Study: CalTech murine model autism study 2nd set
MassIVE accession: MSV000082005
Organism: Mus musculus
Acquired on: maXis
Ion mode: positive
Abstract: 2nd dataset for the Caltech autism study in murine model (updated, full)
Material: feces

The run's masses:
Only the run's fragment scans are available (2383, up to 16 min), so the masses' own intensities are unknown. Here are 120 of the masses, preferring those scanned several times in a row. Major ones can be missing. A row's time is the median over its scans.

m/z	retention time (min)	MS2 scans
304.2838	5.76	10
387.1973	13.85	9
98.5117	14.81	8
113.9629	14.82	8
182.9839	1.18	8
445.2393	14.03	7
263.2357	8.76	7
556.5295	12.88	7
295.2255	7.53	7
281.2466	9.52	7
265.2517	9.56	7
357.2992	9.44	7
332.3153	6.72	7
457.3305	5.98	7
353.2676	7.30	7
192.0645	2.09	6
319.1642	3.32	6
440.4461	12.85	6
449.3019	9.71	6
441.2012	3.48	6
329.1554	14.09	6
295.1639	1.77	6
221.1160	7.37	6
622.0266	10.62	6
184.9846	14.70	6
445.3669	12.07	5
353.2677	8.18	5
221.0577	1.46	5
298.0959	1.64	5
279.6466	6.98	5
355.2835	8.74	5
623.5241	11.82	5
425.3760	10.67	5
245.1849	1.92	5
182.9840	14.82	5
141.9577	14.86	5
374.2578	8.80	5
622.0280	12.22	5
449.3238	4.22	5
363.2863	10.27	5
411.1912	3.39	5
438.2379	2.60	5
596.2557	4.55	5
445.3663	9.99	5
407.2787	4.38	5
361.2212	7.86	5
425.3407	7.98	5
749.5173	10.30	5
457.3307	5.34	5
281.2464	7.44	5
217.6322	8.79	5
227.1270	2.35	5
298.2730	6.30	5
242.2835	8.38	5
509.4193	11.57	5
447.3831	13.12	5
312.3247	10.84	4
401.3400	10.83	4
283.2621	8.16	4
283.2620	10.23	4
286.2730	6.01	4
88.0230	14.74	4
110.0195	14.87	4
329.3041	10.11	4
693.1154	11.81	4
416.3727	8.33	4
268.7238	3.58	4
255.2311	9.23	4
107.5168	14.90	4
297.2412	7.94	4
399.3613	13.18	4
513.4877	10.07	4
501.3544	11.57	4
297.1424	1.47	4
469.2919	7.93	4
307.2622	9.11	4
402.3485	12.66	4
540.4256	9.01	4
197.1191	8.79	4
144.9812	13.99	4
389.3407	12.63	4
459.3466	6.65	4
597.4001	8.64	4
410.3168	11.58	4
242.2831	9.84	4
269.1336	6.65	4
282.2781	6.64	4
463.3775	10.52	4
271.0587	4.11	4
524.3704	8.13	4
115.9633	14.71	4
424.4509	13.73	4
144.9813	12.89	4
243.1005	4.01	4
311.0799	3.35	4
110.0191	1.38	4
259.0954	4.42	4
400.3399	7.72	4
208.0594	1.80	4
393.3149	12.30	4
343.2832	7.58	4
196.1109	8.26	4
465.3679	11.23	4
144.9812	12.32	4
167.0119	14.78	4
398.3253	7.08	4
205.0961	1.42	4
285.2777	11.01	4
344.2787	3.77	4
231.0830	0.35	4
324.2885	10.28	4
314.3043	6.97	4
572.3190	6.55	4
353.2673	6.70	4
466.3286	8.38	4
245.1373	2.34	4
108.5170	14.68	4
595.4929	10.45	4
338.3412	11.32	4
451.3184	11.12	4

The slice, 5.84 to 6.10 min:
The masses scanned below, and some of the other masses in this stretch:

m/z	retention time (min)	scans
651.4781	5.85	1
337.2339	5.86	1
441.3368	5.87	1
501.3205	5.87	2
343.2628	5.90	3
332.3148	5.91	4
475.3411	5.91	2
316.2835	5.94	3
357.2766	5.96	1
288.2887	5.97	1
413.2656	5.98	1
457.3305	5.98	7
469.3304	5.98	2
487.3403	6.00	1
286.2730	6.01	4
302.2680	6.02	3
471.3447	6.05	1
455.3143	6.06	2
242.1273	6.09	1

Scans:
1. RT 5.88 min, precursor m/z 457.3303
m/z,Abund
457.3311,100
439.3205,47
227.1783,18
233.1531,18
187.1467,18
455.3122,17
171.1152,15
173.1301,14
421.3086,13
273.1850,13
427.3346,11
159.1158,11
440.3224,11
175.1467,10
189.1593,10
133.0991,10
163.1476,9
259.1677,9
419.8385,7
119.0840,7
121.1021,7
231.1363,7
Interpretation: The ion is C29H45O4+.
Fragment ions:
  119.0840 C9H11+
  159.1158 C12H15+
  163.1476 C12H19+
  171.1152 C13H15+
  175.1467 C13H19+
  187.1467 C14H19+
  227.1783 C17H23+
  231.1363 C15H19O2+
  233.1531 C15H21O2+
  259.1677 C17H23O2+
  273.1850 C18H25O2+
  421.3086 C29H41O2+ (2 H2O lost)
  439.3205 C29H43O3+ (H2O lost)
  457.3311 C29H45O4+ (precursor)

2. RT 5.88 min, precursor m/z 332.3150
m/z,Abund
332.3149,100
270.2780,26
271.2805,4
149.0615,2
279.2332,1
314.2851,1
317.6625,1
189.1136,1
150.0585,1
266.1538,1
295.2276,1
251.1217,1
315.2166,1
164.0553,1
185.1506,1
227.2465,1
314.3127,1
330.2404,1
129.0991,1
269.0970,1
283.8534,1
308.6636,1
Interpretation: Ion formula probably C19H42NO3+.
Fragment ions:
  270.2780 C17H36NO+ (C2H6O2 lost)
  332.3149 C19H42NO3+ (precursor)

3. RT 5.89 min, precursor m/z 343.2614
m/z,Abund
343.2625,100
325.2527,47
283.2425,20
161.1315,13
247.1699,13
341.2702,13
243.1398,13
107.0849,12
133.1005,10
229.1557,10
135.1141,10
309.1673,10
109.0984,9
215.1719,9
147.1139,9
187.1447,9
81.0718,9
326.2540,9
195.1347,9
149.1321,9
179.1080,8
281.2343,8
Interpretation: The ion is C23H35O2+.

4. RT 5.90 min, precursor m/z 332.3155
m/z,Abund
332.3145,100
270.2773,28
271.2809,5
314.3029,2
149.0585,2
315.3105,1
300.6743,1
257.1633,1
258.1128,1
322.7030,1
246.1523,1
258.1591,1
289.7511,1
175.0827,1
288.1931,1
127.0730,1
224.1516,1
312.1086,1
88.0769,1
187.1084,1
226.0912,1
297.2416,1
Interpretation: The ion is C19H42NO3+. This scan alone may not settle the call.
Fragment ions:
  270.2773 C17H36NO+ (C2H6O2 lost)
  314.3029 C19H40NO2+ (H2O lost)
  332.3145 C19H42NO3+ (precursor)

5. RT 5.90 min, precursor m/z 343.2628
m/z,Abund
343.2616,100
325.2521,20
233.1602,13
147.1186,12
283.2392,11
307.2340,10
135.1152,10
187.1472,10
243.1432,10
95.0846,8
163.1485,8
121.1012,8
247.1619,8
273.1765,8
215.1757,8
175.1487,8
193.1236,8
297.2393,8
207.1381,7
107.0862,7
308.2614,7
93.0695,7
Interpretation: Losses from the precursor: H2O to 325.2521. By mass alone: 121.1012 C9H13+, 95.0846 C7H11+, 93.0695 C7H9+.

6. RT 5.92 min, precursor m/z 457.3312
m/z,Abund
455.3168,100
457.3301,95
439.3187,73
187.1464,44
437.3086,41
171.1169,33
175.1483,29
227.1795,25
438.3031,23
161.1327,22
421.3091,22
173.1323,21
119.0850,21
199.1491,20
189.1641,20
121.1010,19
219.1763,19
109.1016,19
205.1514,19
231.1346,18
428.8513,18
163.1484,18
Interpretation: The ion is C29H45O4+.

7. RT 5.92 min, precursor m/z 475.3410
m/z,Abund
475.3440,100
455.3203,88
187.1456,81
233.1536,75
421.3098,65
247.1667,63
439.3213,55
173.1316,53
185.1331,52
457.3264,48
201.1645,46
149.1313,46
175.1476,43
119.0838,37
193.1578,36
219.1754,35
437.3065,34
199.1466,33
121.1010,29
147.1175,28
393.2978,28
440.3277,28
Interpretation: Losses from the precursor: 3 H2O to 421.3098. By mass alone: 173.1316 C13H17+, 149.1313 C11H17+, 121.1010 C9H13+.

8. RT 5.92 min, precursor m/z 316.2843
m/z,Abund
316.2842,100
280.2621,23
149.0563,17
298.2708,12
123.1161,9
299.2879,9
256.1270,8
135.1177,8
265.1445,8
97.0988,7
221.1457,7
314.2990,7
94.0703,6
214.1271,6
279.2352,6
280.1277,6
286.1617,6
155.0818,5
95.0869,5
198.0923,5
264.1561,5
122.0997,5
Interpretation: Ion formula probably C18H38NO3+.

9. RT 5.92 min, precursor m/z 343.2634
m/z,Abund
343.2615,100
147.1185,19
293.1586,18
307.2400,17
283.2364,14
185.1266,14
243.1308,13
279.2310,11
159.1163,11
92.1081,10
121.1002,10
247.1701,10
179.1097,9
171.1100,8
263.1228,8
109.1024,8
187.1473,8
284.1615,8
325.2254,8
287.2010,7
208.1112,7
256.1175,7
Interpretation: The ion is C23H35O2+. This scan alone may not settle the call.

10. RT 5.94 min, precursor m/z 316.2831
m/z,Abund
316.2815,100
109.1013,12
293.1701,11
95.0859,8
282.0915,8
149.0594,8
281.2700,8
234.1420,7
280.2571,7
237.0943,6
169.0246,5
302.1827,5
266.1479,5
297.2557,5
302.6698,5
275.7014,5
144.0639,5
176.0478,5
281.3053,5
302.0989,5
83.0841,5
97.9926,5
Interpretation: Ion formula probably C18H38NO3+.

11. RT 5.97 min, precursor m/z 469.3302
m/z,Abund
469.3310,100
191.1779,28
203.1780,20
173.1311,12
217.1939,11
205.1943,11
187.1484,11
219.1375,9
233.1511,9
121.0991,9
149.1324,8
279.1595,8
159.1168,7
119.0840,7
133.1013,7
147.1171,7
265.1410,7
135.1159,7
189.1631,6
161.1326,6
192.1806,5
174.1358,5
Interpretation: The ion is C30H45O4+. Likely class: Prenol lipids.
Fragment ions:
  119.0840 C9H11+
  133.1013 C10H13+
  135.1159 C10H15+
  147.1171 C11H15+
  149.1324 C11H17+
  159.1168 C12H15+
  161.1326 C12H17+
  173.1311 C13H17+
  187.1484 C14H19+
  189.1631 C14H21+
  191.1779 C14H23+
  203.1780 C15H23+
  205.1943 C15H25+
  217.1939 C16H25+
  219.1375 C14H19O2+
  233.1511 C15H21O2+
  265.1410 C15H21O4+
  279.1595 C16H23O4+
  469.3310 C30H45O4+ (precursor)

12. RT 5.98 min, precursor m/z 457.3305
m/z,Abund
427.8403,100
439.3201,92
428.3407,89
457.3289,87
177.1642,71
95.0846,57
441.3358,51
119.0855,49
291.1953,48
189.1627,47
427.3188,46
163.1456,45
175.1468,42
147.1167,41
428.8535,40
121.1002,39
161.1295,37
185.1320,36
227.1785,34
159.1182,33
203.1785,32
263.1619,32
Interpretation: The ion is C29H45O4+.
Fragment ions:
  95.0846 C7H11+
  119.0855 C9H11+
  121.1002 C9H13+
  147.1167 C11H15+
  175.1468 C13H19+
  185.1320 C14H17+
  189.1627 C14H21+
  203.1785 C15H23+
  227.1785 C17H23+
  263.1619 C16H23O3+
  291.1953 C18H27O3+
  427.3188 C28H43O3+ (CH2O lost)
  439.3201 C29H43O3+ (H2O lost)
  457.3289 C29H45O4+ (precursor)

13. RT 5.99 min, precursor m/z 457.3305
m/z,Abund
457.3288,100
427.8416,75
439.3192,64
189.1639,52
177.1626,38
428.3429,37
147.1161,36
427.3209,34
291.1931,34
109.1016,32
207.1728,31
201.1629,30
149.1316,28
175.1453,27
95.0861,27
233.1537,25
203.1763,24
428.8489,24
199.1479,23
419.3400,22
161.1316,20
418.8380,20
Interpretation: The ion is C29H45O4+.
Fragment ions:
  95.0861 C7H11+
  109.1016 C8H13+
  147.1161 C11H15+
  149.1316 C11H17+
  161.1316 C12H17+
  177.1626 C13H21+
  189.1639 C14H21+
  199.1479 C15H19+
  201.1629 C15H21+
  207.1728 C14H23O+
  233.1537 C15H21O2+
  291.1931 C18H27O3+
  427.3209 C28H43O3+ (CH2O lost)
  439.3192 C29H43O3+ (H2O lost)
  457.3288 C29H45O4+ (precursor)

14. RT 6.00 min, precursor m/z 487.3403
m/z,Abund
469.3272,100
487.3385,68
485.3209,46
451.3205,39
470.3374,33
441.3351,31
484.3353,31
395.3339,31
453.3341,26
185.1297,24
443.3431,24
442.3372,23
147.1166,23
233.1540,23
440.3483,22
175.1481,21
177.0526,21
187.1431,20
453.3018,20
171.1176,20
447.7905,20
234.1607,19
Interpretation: Ion C30H47O5+, likely [M+H]+ of C30H46O5; structure open.

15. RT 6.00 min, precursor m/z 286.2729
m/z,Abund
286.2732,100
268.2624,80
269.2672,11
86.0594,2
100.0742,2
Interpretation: Ion C17H36NO2+, likely [M+H]+ of C17H35NO2; structure open.
Fragment ions:
  268.2624 C17H34NO+ (H2O lost)
  286.2732 C17H36NO2+ (precursor)

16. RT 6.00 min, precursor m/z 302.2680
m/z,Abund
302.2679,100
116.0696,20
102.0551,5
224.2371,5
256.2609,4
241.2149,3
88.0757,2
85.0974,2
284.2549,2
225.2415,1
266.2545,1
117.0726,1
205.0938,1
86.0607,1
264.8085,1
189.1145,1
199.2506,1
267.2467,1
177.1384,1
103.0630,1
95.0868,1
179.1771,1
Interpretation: The ion is C17H36NO3+. This scan alone may not settle the call.
Fragment ions:
  86.0607 C4H8NO+
  88.0757 C4H10NO+
  102.0551 C4H8NO2+
  116.0696 C5H10NO2+
  224.2371 C15H30N+ (C2H6O3 lost)
  241.2149 C15H29O2+ (C2H7NO lost)
  256.2609 C16H34NO+ (CH2O2 lost)
  302.2679 C17H36NO3+ (precursor)
Ranked candidates:
  2-tetradecyloxirane-2-carboxylic acid, CCCCCCCCCCCCCCC1(C(=O)O)CO1 as [M+NH4]+, p=0.06
  2-dodecylpiperidine-3,4,5-triol, CCCCCCCCCCCCC1NCC(O)C(O)C1O as [M+H]+, p=0.03
  not listed, p=0.91

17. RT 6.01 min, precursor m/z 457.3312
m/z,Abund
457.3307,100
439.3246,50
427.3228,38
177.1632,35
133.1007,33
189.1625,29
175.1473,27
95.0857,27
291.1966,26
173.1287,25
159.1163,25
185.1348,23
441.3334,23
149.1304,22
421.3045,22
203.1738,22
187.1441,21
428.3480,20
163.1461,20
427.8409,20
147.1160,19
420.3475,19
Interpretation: The ion is C29H45O4+. This scan alone may not settle the call.

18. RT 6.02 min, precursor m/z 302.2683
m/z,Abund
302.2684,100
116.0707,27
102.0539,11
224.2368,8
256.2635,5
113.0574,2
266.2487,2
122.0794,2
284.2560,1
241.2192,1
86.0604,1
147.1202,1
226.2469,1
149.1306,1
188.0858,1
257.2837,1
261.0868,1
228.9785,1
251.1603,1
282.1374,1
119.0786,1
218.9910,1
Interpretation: The ion is C17H36NO3+. This scan alone may not settle the call.
Fragment ions:
  86.0604 C4H8NO+
  102.0539 C4H8NO2+
  116.0707 C5H10NO2+
  224.2368 C15H30N+ (C2H6O3 lost)
  256.2635 C16H34NO+ (CH2O2 lost)
  284.2560 C17H34NO2+ (H2O lost)
  302.2684 C17H36NO3+ (precursor)
Ranked candidates:
  2-tetradecyloxirane-2-carboxylic acid, CCCCCCCCCCCCCCC1(C(=O)O)CO1 as [M+NH4]+, p=0.06
  2-dodecylpiperidine-3,4,5-triol, CCCCCCCCCCCCC1NCC(O)C(O)C1O as [M+H]+, p=0.03
  not listed, p=0.91

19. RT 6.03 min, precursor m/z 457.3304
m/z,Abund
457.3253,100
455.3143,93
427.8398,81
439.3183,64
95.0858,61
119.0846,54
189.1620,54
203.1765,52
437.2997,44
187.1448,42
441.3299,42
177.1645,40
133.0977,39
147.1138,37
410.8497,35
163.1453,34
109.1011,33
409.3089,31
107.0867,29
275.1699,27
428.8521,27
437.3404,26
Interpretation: Losses from the precursor: H2O to 439.3183. By mass alone: 119.0846 C9H11+, 109.1011 C8H13+, 95.0858 C7H11+.

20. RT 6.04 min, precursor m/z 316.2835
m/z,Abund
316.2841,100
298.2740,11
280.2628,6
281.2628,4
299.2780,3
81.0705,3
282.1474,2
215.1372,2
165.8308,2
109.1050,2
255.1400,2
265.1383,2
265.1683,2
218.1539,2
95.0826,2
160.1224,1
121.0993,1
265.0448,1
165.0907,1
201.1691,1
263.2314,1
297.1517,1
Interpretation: The ion is C18H38NO3+.

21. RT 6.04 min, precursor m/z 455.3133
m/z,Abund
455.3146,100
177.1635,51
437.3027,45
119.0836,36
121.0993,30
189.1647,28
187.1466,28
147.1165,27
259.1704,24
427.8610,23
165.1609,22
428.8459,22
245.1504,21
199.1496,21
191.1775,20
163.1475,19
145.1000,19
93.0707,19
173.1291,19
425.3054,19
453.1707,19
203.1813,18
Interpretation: Ion formula probably C29H43O4+. This scan alone may not settle the call.

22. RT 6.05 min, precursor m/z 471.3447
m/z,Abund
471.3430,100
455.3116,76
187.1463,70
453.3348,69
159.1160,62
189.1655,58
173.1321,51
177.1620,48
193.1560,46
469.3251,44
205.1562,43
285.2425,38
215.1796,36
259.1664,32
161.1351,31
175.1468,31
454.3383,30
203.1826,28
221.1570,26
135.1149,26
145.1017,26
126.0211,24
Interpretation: Ion C30H47O4+, likely [M+H]+ of C30H46O4; structure open.

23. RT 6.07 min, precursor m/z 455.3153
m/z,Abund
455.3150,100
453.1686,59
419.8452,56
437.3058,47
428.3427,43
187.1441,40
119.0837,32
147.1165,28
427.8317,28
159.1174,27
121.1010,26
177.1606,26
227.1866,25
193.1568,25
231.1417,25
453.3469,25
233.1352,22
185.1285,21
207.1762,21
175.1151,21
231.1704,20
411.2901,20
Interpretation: Losses from the precursor: H2O to 437.3058. By mass alone: 147.1165 C11H15+, 121.1010 C9H13+.

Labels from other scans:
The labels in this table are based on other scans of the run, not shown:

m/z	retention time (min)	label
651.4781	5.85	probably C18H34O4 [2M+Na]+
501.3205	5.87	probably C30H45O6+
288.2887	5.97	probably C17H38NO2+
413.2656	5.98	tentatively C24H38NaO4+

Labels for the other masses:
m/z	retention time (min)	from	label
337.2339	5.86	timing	probably [M+Na]+ of the molecule that gives 651.4781 (C18H34O4)
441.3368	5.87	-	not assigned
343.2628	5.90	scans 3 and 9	probably C23H35O2+
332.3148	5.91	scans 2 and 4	tentatively C19H42NO3+
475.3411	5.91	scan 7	not assigned
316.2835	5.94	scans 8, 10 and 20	tentatively C18H38NO3+
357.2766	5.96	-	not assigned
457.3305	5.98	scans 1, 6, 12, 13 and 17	C29H45O4+
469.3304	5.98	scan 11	C30H45O4+
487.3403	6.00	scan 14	probably C30H46O5 [M+H]+
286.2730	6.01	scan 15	probably C17H35NO2 [M+H]+
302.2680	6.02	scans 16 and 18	probably C17H36NO3+
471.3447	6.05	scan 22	probably C30H46O4 [M+H]+
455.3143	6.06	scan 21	tentatively C29H43O4+
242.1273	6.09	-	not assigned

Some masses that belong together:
- At 5.85 min, 2 masses probably come from one molecule, C18H34O4: 651.4781 [2M+Na]+ and 337.2339 [M+Na]+.